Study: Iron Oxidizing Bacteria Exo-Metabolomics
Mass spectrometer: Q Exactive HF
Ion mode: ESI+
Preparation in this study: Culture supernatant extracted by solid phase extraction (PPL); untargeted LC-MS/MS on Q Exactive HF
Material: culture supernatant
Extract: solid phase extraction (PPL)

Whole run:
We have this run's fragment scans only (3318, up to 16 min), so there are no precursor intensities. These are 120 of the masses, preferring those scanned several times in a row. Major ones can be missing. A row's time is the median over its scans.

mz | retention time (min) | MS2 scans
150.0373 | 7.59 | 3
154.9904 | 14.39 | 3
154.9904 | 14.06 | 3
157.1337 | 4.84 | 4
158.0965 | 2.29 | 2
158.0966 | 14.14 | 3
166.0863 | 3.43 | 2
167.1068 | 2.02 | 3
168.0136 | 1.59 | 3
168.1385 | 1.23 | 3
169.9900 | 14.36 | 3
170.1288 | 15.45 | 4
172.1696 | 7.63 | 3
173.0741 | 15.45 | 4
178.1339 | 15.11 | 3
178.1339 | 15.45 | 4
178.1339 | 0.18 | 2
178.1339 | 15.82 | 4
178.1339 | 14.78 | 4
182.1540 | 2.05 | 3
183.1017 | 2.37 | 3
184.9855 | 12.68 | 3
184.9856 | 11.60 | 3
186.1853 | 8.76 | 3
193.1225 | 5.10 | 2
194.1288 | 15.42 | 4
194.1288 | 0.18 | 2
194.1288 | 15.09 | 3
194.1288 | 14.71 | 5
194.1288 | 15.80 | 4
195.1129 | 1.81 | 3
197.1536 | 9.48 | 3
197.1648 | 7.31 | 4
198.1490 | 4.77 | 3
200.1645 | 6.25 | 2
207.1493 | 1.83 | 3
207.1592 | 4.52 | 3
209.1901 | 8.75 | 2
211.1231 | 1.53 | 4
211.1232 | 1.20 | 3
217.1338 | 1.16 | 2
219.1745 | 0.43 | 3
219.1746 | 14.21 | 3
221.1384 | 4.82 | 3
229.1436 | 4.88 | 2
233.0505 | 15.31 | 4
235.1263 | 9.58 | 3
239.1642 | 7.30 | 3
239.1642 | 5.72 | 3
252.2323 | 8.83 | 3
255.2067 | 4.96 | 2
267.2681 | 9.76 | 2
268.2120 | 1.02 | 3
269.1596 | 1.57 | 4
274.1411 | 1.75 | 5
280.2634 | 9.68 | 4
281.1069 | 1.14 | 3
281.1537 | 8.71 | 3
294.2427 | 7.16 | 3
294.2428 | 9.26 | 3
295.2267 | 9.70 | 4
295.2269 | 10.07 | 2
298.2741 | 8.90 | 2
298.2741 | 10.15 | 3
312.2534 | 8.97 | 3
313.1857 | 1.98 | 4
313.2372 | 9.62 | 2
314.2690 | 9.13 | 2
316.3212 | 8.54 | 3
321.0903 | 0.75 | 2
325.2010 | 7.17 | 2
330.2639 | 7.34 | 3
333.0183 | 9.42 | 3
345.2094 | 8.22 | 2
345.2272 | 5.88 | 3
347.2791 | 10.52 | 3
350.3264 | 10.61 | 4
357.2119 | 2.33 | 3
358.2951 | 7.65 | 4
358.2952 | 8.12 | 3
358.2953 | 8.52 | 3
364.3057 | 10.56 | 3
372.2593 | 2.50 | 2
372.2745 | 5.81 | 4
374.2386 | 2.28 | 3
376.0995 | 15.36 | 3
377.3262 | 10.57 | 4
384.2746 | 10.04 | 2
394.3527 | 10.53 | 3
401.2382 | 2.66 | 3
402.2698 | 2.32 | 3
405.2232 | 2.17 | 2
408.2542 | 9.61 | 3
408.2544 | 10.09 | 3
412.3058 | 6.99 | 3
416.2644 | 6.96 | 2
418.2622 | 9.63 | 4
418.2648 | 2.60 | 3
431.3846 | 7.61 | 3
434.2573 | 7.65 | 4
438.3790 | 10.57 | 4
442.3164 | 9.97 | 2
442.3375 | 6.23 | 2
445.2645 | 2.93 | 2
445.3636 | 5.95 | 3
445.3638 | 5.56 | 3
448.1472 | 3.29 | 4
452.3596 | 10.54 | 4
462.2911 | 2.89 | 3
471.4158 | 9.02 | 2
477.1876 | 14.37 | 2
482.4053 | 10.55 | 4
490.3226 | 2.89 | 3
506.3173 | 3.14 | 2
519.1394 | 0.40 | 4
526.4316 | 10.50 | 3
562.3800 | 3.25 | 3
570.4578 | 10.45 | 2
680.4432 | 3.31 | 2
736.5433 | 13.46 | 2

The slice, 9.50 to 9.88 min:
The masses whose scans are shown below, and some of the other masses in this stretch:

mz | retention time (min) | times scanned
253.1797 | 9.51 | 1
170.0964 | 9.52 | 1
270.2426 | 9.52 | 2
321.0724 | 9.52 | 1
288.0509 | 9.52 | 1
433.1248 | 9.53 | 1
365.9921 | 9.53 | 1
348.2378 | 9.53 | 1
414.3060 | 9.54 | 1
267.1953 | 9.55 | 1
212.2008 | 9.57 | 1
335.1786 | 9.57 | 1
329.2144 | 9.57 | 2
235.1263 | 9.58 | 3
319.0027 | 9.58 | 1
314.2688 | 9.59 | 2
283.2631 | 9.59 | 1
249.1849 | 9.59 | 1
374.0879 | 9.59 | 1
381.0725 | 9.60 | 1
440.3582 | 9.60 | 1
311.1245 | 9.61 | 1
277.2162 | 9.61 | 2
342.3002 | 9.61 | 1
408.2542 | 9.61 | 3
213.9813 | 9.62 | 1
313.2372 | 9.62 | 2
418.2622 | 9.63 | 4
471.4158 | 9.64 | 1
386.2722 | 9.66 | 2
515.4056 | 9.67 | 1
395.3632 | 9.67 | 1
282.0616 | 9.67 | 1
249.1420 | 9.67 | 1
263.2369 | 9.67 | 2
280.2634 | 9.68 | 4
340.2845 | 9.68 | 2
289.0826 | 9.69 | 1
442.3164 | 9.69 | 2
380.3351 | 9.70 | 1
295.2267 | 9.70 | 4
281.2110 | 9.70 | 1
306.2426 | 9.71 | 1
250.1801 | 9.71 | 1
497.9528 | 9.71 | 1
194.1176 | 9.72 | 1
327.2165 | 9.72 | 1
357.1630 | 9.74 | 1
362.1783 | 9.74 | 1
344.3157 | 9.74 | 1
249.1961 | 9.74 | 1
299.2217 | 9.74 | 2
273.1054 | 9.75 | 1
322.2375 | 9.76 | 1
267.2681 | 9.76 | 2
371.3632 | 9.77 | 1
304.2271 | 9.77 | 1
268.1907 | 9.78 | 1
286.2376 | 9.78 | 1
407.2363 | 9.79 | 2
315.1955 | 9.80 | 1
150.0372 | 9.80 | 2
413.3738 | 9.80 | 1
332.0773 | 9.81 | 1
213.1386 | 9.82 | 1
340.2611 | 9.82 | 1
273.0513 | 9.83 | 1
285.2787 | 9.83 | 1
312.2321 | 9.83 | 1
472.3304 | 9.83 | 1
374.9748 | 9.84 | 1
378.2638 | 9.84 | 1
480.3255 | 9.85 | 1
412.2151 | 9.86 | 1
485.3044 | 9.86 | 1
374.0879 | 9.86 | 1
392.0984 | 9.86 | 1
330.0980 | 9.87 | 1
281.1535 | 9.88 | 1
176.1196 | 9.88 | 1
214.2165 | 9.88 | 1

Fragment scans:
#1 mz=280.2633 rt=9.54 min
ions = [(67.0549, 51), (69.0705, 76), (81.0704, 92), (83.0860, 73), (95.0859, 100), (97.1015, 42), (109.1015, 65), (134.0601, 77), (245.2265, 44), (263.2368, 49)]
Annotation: Neutral losses: NH3 to 263.2368, H2O + NH3 to 245.2265. Fragment formulas: 95.0859 C7H11+, 83.0860 C6H11+, 81.0704 C6H9+, 69.0705 C5H9+. Ion formula C18H34NO+; adduct and structure open. Likely class: Fatty Acyls.

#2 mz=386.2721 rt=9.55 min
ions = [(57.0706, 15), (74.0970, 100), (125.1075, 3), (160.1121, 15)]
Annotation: Small ions: 160.1121 C11H14N+, 74.0970 C4H12N+. Candidate ion formulas, none certain: C21H40NO3S+, score 0.45. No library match.

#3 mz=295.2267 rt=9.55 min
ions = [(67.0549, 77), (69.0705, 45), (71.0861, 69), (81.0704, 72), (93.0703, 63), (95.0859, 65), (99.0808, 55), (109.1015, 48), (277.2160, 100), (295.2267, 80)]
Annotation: Neutral losses: H2O to 277.2160. Ion formula C18H31O3+; adduct and structure open.

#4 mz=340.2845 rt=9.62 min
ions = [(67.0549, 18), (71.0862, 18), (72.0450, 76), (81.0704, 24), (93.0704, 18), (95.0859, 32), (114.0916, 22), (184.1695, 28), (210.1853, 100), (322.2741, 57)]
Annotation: Peaks explained: 322.2741 C20H36NO2+, 210.1853 C13H24NO+, 72.0450 C3H6NO+. Ion formula C20H38NO3+; adduct and structure open.

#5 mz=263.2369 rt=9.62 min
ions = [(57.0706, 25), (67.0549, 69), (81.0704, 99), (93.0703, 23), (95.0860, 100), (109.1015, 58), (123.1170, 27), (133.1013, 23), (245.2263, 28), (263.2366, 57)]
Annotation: Fragment formulas: 95.0860 C7H11+, 81.0704 C6H9+. Ion formula C18H31O+; adduct and structure open. Likely class: Fatty Acyls.

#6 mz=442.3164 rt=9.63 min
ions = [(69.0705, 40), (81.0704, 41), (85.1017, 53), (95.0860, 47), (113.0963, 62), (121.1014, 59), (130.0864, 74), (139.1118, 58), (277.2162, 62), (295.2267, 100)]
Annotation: Assigned product ions: 277.2162 C18H29O2+, 139.1118 C9H15O+, 130.0864 C6H12NO2+, 121.1014 C9H13+, 113.0963 C7H13O+, 85.1017 C6H13+. Ion formula probably C24H44NO6+.

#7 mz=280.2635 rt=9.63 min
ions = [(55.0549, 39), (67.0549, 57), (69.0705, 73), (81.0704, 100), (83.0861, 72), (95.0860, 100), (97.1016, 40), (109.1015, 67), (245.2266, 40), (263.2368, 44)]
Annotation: Neutral losses: NH3 to 263.2368, H2O + NH3 to 245.2266. Assigned ions: 95.0860 C7H11+, 81.0704 C6H9+. Ion formula C18H34NO+; adduct and structure open. Likely class: Fatty Acyls.

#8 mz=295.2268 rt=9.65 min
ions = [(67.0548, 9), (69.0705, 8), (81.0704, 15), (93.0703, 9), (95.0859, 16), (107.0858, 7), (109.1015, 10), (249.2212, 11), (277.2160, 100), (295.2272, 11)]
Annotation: Neutral losses: H2O to 277.2160, CH2O2 to 249.2212. Fragments: 249.2212 C17H29O+, 109.1015 C8H13+, 95.0859 C7H11+, 81.0704 C6H9+. Ion formula C18H31O3+; adduct and structure open.

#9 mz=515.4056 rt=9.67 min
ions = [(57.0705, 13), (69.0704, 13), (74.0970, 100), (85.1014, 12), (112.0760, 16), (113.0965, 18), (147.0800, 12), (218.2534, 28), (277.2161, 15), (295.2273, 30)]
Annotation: [2M+H]+ of C14H27NO3; a weak lead is N-Lauroylglycine, CCCCCCCCCCCC(=O)NCC(=O)O or something close to it. Another ion of the same compound would help confirm this.

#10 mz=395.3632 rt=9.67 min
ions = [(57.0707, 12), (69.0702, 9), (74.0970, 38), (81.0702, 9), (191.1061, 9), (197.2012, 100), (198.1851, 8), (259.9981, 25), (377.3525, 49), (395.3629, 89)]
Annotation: Fragments: 197.2012 C12H25N2+, 81.0702 C6H9+, 74.0970 C4H12N+, 57.0707 C4H9+. C24H47N2O2+; most likely C24H46N2O2 as [M+H]+. No structure assigned.
Structure candidates for C24H46N2O2 [M+H]+, most likely first:
- 1,14-diazacyclohexacosane-2,15-dione, O=C1CCCCCCCCCCCNC(=O)CCCCCCCCCCCN1, p=0.14
- not listed, p=0.86

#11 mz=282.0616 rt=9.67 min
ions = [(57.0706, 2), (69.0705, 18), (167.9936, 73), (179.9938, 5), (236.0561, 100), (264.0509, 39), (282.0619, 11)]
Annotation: Peaks explained: 236.0561 C12H14NS2+, 179.9938 C8H6NS2+, 167.9936 C7H6NS2+, 69.0705 C5H9+. C13H16NO2S2+; most likely C13H15NO2S2 as [M+H]+. No structure assigned. Likely class: Benzothiazoles.

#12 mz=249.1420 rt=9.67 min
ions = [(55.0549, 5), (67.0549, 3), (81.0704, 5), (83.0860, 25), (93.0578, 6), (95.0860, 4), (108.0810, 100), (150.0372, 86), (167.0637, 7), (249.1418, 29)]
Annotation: Fragment formulas: 167.0637 C8H11N2S+, 150.0372 C8H8NS+, 108.0810 C7H10N+, 83.0860 C6H11+. [M+H]+ of C14H20N2S; a weak lead is 3-cyclohexyl-1-methyl-1-phenylthiourea, CN(C(=S)NC1CCCCC1)c1ccccc1 or something close to it. Likely class: Benzene and substituted derivatives.
Structure candidates for C14H20N2S [M+H]+, most likely first:
- 3-cyclohexyl-1-methyl-1-phenylthiourea, CN(C(=S)NC1CCCCC1)c1ccccc1, p=0.41
- not listed, p=0.59

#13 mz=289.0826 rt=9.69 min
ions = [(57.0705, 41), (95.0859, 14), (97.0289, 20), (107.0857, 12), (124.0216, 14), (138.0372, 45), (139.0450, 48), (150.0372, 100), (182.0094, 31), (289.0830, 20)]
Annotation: Candidate ion formulas, none certain: C15H17N2S2+, score 0.71. Top candidate: [M+H]+ of C15H16N2S2. Under C15H17N2S2+: assigned product ions: 150.0372 C8H8NS+, 138.0372 C7H8NS+. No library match.

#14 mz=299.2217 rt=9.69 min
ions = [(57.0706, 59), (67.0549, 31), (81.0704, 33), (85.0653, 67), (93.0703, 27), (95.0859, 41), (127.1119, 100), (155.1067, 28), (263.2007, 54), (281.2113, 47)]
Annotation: Fragment formulas: 127.1119 C8H15O+, 85.0653 C5H9O+. Ion formula C17H31O4+; adduct and structure open.

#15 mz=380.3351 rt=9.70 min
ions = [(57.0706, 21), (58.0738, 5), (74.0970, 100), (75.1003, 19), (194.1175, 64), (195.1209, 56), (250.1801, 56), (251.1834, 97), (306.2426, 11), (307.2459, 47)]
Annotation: C23H43N2O2+; most likely C23H39NO2 as [M+NH4]+. No structure assigned. Likely class: Benzene and substituted derivatives. The selected precursor is its M+1 isotope peak.

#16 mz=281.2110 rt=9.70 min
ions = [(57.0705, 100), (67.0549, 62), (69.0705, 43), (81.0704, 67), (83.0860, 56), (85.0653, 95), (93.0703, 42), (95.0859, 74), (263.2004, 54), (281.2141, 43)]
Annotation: Assigned product ions: 95.0859 C7H11+, 85.0653 C5H9O+, 83.0860 C6H11+, 81.0704 C6H9+, 67.0549 C5H7+, 57.0705 C4H9+. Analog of FA 18:3;O; mass difference -14.0157, -CH2. Ion C17H29O3+, neutral C17H28O3. Likely change: one CH2 fewer (demethylated form or lower homolog). The formula is firmer than the structure.

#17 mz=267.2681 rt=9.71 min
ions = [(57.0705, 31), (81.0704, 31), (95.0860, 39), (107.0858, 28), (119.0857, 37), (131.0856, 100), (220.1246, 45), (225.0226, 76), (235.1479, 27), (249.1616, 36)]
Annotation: Fragment formulas: 95.0860 C7H11+, 81.0704 C6H9+, 57.0705 C4H9+. Ion formula probably C18H35O+.

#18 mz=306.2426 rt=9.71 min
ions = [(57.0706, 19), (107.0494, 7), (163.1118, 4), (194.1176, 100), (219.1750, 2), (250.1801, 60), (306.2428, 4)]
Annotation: Fragment formulas: 250.1801 C15H24NO2+, 194.1176 C11H16NO2+, 163.1118 C11H15O+, 107.0494 C7H7O+, 57.0706 C4H9+. Ion formula C19H32NO2+; adduct and structure open. Likely class: Benzene and substituted derivatives.

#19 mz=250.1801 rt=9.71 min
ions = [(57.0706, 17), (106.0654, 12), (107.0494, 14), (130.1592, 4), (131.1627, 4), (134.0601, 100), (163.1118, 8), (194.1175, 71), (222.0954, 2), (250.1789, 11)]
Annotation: Assigned product ions: 194.1175 C11H16NO2+, 134.0601 C8H8NO+, 107.0494 C7H7O+, 57.0706 C4H9+. C15H24NO2+; most likely C15H23NO2 as [M+H]+. No structure assigned.

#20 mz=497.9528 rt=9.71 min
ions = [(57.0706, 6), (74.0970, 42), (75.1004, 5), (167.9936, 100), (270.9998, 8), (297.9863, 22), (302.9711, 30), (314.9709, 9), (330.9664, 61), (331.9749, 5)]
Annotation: Small ions: 74.0970 C4H12N+, 57.0706 C4H9+. Formula: undetermined. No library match.

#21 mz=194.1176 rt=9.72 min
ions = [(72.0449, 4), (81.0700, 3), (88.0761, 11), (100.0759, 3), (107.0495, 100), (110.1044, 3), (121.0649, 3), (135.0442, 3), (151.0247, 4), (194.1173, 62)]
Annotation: Peaks explained: 107.0495 C7H7O+, 88.0761 C4H10NO+. C11H16NO2+; most likely C11H15NO2 as [M+H]+. No structure assigned.
Structure candidates for C11H15NO2 [M+H]+, most likely first:
- 3-(4-hydroxyphenyl)-N,N-dimethylpropanamide, CN(C)C(=O)CCc1ccc(O)cc1, p=0.13
- not listed, p=0.87

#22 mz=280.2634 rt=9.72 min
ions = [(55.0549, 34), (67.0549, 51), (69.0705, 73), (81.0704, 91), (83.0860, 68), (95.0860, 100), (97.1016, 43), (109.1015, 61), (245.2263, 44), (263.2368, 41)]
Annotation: Neutral losses: NH3 to 263.2368, H2O + NH3 to 245.2263. Peaks explained: 95.0860 C7H11+, 81.0704 C6H9+. Ion formula C18H34NO+; adduct and structure open. Likely class: Fatty Acyls.

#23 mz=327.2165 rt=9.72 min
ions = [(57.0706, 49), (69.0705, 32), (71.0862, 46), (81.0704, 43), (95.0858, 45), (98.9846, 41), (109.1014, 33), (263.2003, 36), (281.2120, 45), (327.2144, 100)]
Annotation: Neutral losses: CH2O2 to 281.2120, CH2O2 + H2O to 263.2003. Fragment formulas: 281.2120 C17H29O3+, 109.1014 C8H13+, 95.0858 C7H11+, 81.0704 C6H9+, 71.0862 C5H11+, 57.0706 C4H9+. Ion formula probably C18H31O5+.

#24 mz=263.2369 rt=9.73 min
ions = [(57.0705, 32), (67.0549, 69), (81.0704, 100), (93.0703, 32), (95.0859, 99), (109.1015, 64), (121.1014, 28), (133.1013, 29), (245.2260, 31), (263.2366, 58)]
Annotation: Assigned ions: 109.1015 C8H13+, 95.0859 C7H11+, 81.0704 C6H9+, 67.0549 C5H7+. Ion formula C18H31O+; adduct and structure open. Likely class: Fatty Acyls.

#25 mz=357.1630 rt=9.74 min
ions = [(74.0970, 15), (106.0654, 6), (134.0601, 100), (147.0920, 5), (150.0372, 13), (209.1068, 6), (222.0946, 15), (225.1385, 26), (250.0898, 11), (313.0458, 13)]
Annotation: Peaks explained: 225.1385 C15H17N2+, 222.0946 C12H16NOS+, 134.0601 C8H8NO+, 74.0970 C4H12N+. Ion formula probably C20H25N2O2S+.

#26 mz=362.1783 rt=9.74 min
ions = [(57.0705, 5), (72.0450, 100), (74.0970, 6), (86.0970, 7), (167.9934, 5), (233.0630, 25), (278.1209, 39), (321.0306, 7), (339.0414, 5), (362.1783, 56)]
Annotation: Small ions: 86.0970 C5H12N+, 74.0970 C4H12N+, 72.0450 C3H6NO+. Formula: undetermined. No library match.

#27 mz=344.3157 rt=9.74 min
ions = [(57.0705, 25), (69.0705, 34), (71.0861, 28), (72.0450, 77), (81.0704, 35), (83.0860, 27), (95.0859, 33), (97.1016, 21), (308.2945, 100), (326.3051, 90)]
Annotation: Neutral losses: H2O to 326.3051, 2 H2O to 308.2945. Fragments: 81.0704 C6H9+, 72.0450 C3H6NO+, 69.0705 C5H9+. C20H42NO3+; most likely C20H41NO3 as [M+H]+. No structure assigned.

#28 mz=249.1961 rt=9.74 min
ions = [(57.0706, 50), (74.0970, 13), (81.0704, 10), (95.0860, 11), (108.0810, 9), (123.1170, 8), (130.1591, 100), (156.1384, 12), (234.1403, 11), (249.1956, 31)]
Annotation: Fragments: 130.1591 C8H20N+, 57.0706 C4H9+. C15H25N2O+; most likely C15H24N2O as [M+H]+. No structure assigned. Likely class: Benzene and substituted derivatives.
Structure candidates for C15H24N2O [M+H]+, most likely first:
- 1,1-dibutyl-3-phenylurea, CCCCN(CCCC)C(=O)Nc1ccccc1, p=0.50
- CC(C)CN(CC(C)C)C(=O)Nc1ccccc1, p=0.20
- not listed, p=0.30

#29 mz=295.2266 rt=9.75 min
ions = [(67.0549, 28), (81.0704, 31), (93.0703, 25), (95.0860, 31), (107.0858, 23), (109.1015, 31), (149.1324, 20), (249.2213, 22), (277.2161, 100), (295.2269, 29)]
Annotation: Neutral losses: H2O to 277.2161, CH2O2 to 249.2213. Assigned product ions: 95.0860 C7H11+, 81.0704 C6H9+. Ion formula C18H31O3+; adduct and structure open.

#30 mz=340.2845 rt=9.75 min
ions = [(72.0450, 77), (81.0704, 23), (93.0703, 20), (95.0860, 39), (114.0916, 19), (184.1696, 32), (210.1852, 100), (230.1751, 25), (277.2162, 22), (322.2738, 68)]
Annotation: Fragment formulas: 210.1852 C13H24NO+, 72.0450 C3H6NO+. Ion formula C20H38NO3+; adduct and structure open.

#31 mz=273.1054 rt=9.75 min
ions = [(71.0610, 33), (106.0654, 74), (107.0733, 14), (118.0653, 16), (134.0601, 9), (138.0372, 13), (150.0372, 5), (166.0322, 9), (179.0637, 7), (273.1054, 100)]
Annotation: Fragments: 138.0372 C7H8NS+, 118.0653 C8H8N+, 106.0654 C7H8N+, 71.0610 C3H7N2+. C15H17N2OS+; most likely C15H16N2OS as [M+H]+. No structure assigned.

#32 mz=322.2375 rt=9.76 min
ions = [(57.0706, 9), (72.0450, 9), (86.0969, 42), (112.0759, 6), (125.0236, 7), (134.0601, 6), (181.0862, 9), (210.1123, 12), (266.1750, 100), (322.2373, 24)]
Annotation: Neutral losses: C4H8 to 266.1750. Assigned product ions: 266.1750 C15H24NO3+, 210.1123 C11H16NO3+, 181.0862 C10H13O3+, 86.0969 C5H12N+, 72.0450 C3H6NO+, 57.0706 C4H9+. C19H32NO3+; most likely C19H31NO3 as [M+H]+. No structure assigned.

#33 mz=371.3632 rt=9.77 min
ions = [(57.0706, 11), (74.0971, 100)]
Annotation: Ion formula probably C22H47N2O2+.

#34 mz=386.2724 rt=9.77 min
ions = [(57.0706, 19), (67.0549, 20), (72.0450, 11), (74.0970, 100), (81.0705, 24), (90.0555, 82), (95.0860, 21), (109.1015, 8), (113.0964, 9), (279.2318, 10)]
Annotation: Assigned product ions: 90.0555 C3H8NO2+, 81.0705 C6H9+, 74.0970 C4H12N+. Ion formula probably C21H40NO3S+.

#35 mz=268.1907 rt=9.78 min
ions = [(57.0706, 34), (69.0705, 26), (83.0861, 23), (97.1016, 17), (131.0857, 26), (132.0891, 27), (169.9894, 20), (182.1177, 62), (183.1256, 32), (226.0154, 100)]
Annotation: Fragment formulas: 182.1177 C10H16NO2+, 131.0857 C10H11+, 97.1016 C7H13+, 83.0861 C6H11+, 69.0705 C5H9+, 57.0706 C4H9+. Ion formula probably C15H26NO3+.

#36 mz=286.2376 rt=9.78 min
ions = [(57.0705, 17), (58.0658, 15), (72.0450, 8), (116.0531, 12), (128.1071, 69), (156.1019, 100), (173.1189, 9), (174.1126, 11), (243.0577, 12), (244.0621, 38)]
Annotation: Ion formula probably C16H32NO3+. This spectrum alone may not be enough to confirm it.
Structure candidates for C16H31NO3 [M+H]+, most likely first:
- CC1NC(CCCCCCCCCC(=O)O)CCC1O (in silico), p=0.12
- not listed, p=0.88

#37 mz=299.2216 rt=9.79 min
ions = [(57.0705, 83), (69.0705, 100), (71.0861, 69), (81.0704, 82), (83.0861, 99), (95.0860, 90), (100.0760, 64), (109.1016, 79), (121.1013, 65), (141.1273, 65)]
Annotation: Ion formula C17H31O4+; adduct and structure open. Another ion of the same compound would help confirm this.

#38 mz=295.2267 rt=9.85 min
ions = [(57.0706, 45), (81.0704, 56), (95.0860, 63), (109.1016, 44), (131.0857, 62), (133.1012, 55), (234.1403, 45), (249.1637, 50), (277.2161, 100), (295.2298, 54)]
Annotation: Peaks explained: 277.2161 C18H29O2+, 95.0860 C7H11+. [M+H]+ of C18H30O3. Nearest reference: FA 18:3;O; the fit is partial. Belongs to fatty acid.

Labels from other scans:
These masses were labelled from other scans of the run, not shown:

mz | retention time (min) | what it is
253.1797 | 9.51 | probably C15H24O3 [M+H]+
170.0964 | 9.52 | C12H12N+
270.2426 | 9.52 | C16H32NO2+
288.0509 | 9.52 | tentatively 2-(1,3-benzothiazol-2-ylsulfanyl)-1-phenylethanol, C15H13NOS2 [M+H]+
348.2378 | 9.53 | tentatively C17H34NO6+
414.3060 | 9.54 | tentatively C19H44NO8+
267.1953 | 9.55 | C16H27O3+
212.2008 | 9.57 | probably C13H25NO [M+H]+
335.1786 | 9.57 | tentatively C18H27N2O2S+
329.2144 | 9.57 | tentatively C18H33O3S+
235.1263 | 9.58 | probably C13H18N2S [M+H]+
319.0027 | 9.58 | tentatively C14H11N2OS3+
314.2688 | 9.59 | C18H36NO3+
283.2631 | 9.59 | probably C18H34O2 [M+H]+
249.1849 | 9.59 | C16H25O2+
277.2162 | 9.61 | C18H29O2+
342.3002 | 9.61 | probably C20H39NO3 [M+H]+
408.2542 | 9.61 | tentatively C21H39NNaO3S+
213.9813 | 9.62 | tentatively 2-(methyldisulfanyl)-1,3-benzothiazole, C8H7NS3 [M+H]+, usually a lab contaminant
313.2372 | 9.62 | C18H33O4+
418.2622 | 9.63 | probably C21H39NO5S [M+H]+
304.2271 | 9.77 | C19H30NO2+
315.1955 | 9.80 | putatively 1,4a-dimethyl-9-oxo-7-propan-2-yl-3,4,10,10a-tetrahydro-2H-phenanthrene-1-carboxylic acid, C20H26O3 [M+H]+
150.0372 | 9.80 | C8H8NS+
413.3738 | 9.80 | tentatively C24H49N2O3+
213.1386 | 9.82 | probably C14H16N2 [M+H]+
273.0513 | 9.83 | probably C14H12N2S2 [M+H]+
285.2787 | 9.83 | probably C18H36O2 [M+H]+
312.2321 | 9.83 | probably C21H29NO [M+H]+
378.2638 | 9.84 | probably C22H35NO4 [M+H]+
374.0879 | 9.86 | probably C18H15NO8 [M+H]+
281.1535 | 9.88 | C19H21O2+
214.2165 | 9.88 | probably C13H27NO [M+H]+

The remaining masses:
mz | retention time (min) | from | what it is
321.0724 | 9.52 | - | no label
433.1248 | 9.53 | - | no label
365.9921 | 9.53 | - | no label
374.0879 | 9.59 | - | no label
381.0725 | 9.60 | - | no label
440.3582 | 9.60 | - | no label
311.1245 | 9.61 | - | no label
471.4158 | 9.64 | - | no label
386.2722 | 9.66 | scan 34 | tentatively C21H40NO3S+
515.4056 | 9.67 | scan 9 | tentatively N-Lauroylglycine or an isomer, C14H27NO3 [2M+H]+
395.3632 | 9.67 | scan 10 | probably C24H46N2O2 [M+H]+
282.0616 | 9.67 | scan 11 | probably C13H15NO2S2 [M+H]+
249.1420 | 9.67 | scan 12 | tentatively 3-cyclohexyl-1-methyl-1-phenylthiourea or an isomer, C14H20N2S [M+H]+
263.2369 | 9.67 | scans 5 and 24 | C18H31O+
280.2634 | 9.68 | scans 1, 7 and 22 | C18H34NO+
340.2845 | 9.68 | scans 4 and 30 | C20H38NO3+
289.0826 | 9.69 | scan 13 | no label
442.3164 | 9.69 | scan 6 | tentatively C24H44NO6+
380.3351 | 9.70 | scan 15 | perhaps an isotope peak of C23H43N2O2+
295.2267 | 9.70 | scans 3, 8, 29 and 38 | tentatively FA 18:3;O or an isomer, C18H30O3 [M+H]+
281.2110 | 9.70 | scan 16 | C17H29O3+
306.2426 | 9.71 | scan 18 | C19H32NO2+
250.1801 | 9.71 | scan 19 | probably C15H23NO2 [M+H]+
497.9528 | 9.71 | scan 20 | no label
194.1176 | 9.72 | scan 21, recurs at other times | probably C11H15NO2 [M+H]+ (perhaps background, or a peak's tail)
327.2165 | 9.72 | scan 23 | tentatively C18H31O5+
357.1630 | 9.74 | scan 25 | tentatively C20H25N2O2S+
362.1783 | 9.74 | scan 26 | no label
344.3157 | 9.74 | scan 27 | probably C20H41NO3 [M+H]+
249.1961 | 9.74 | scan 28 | probably C15H24N2O [M+H]+
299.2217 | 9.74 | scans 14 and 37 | C17H31O4+
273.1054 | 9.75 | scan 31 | probably C15H16N2OS [M+H]+
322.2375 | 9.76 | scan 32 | probably C19H31NO3 [M+H]+
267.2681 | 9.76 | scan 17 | tentatively C18H35O+
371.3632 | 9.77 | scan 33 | tentatively C22H47N2O2+
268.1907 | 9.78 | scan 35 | tentatively C15H26NO3+
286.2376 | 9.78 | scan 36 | tentatively C16H32NO3+
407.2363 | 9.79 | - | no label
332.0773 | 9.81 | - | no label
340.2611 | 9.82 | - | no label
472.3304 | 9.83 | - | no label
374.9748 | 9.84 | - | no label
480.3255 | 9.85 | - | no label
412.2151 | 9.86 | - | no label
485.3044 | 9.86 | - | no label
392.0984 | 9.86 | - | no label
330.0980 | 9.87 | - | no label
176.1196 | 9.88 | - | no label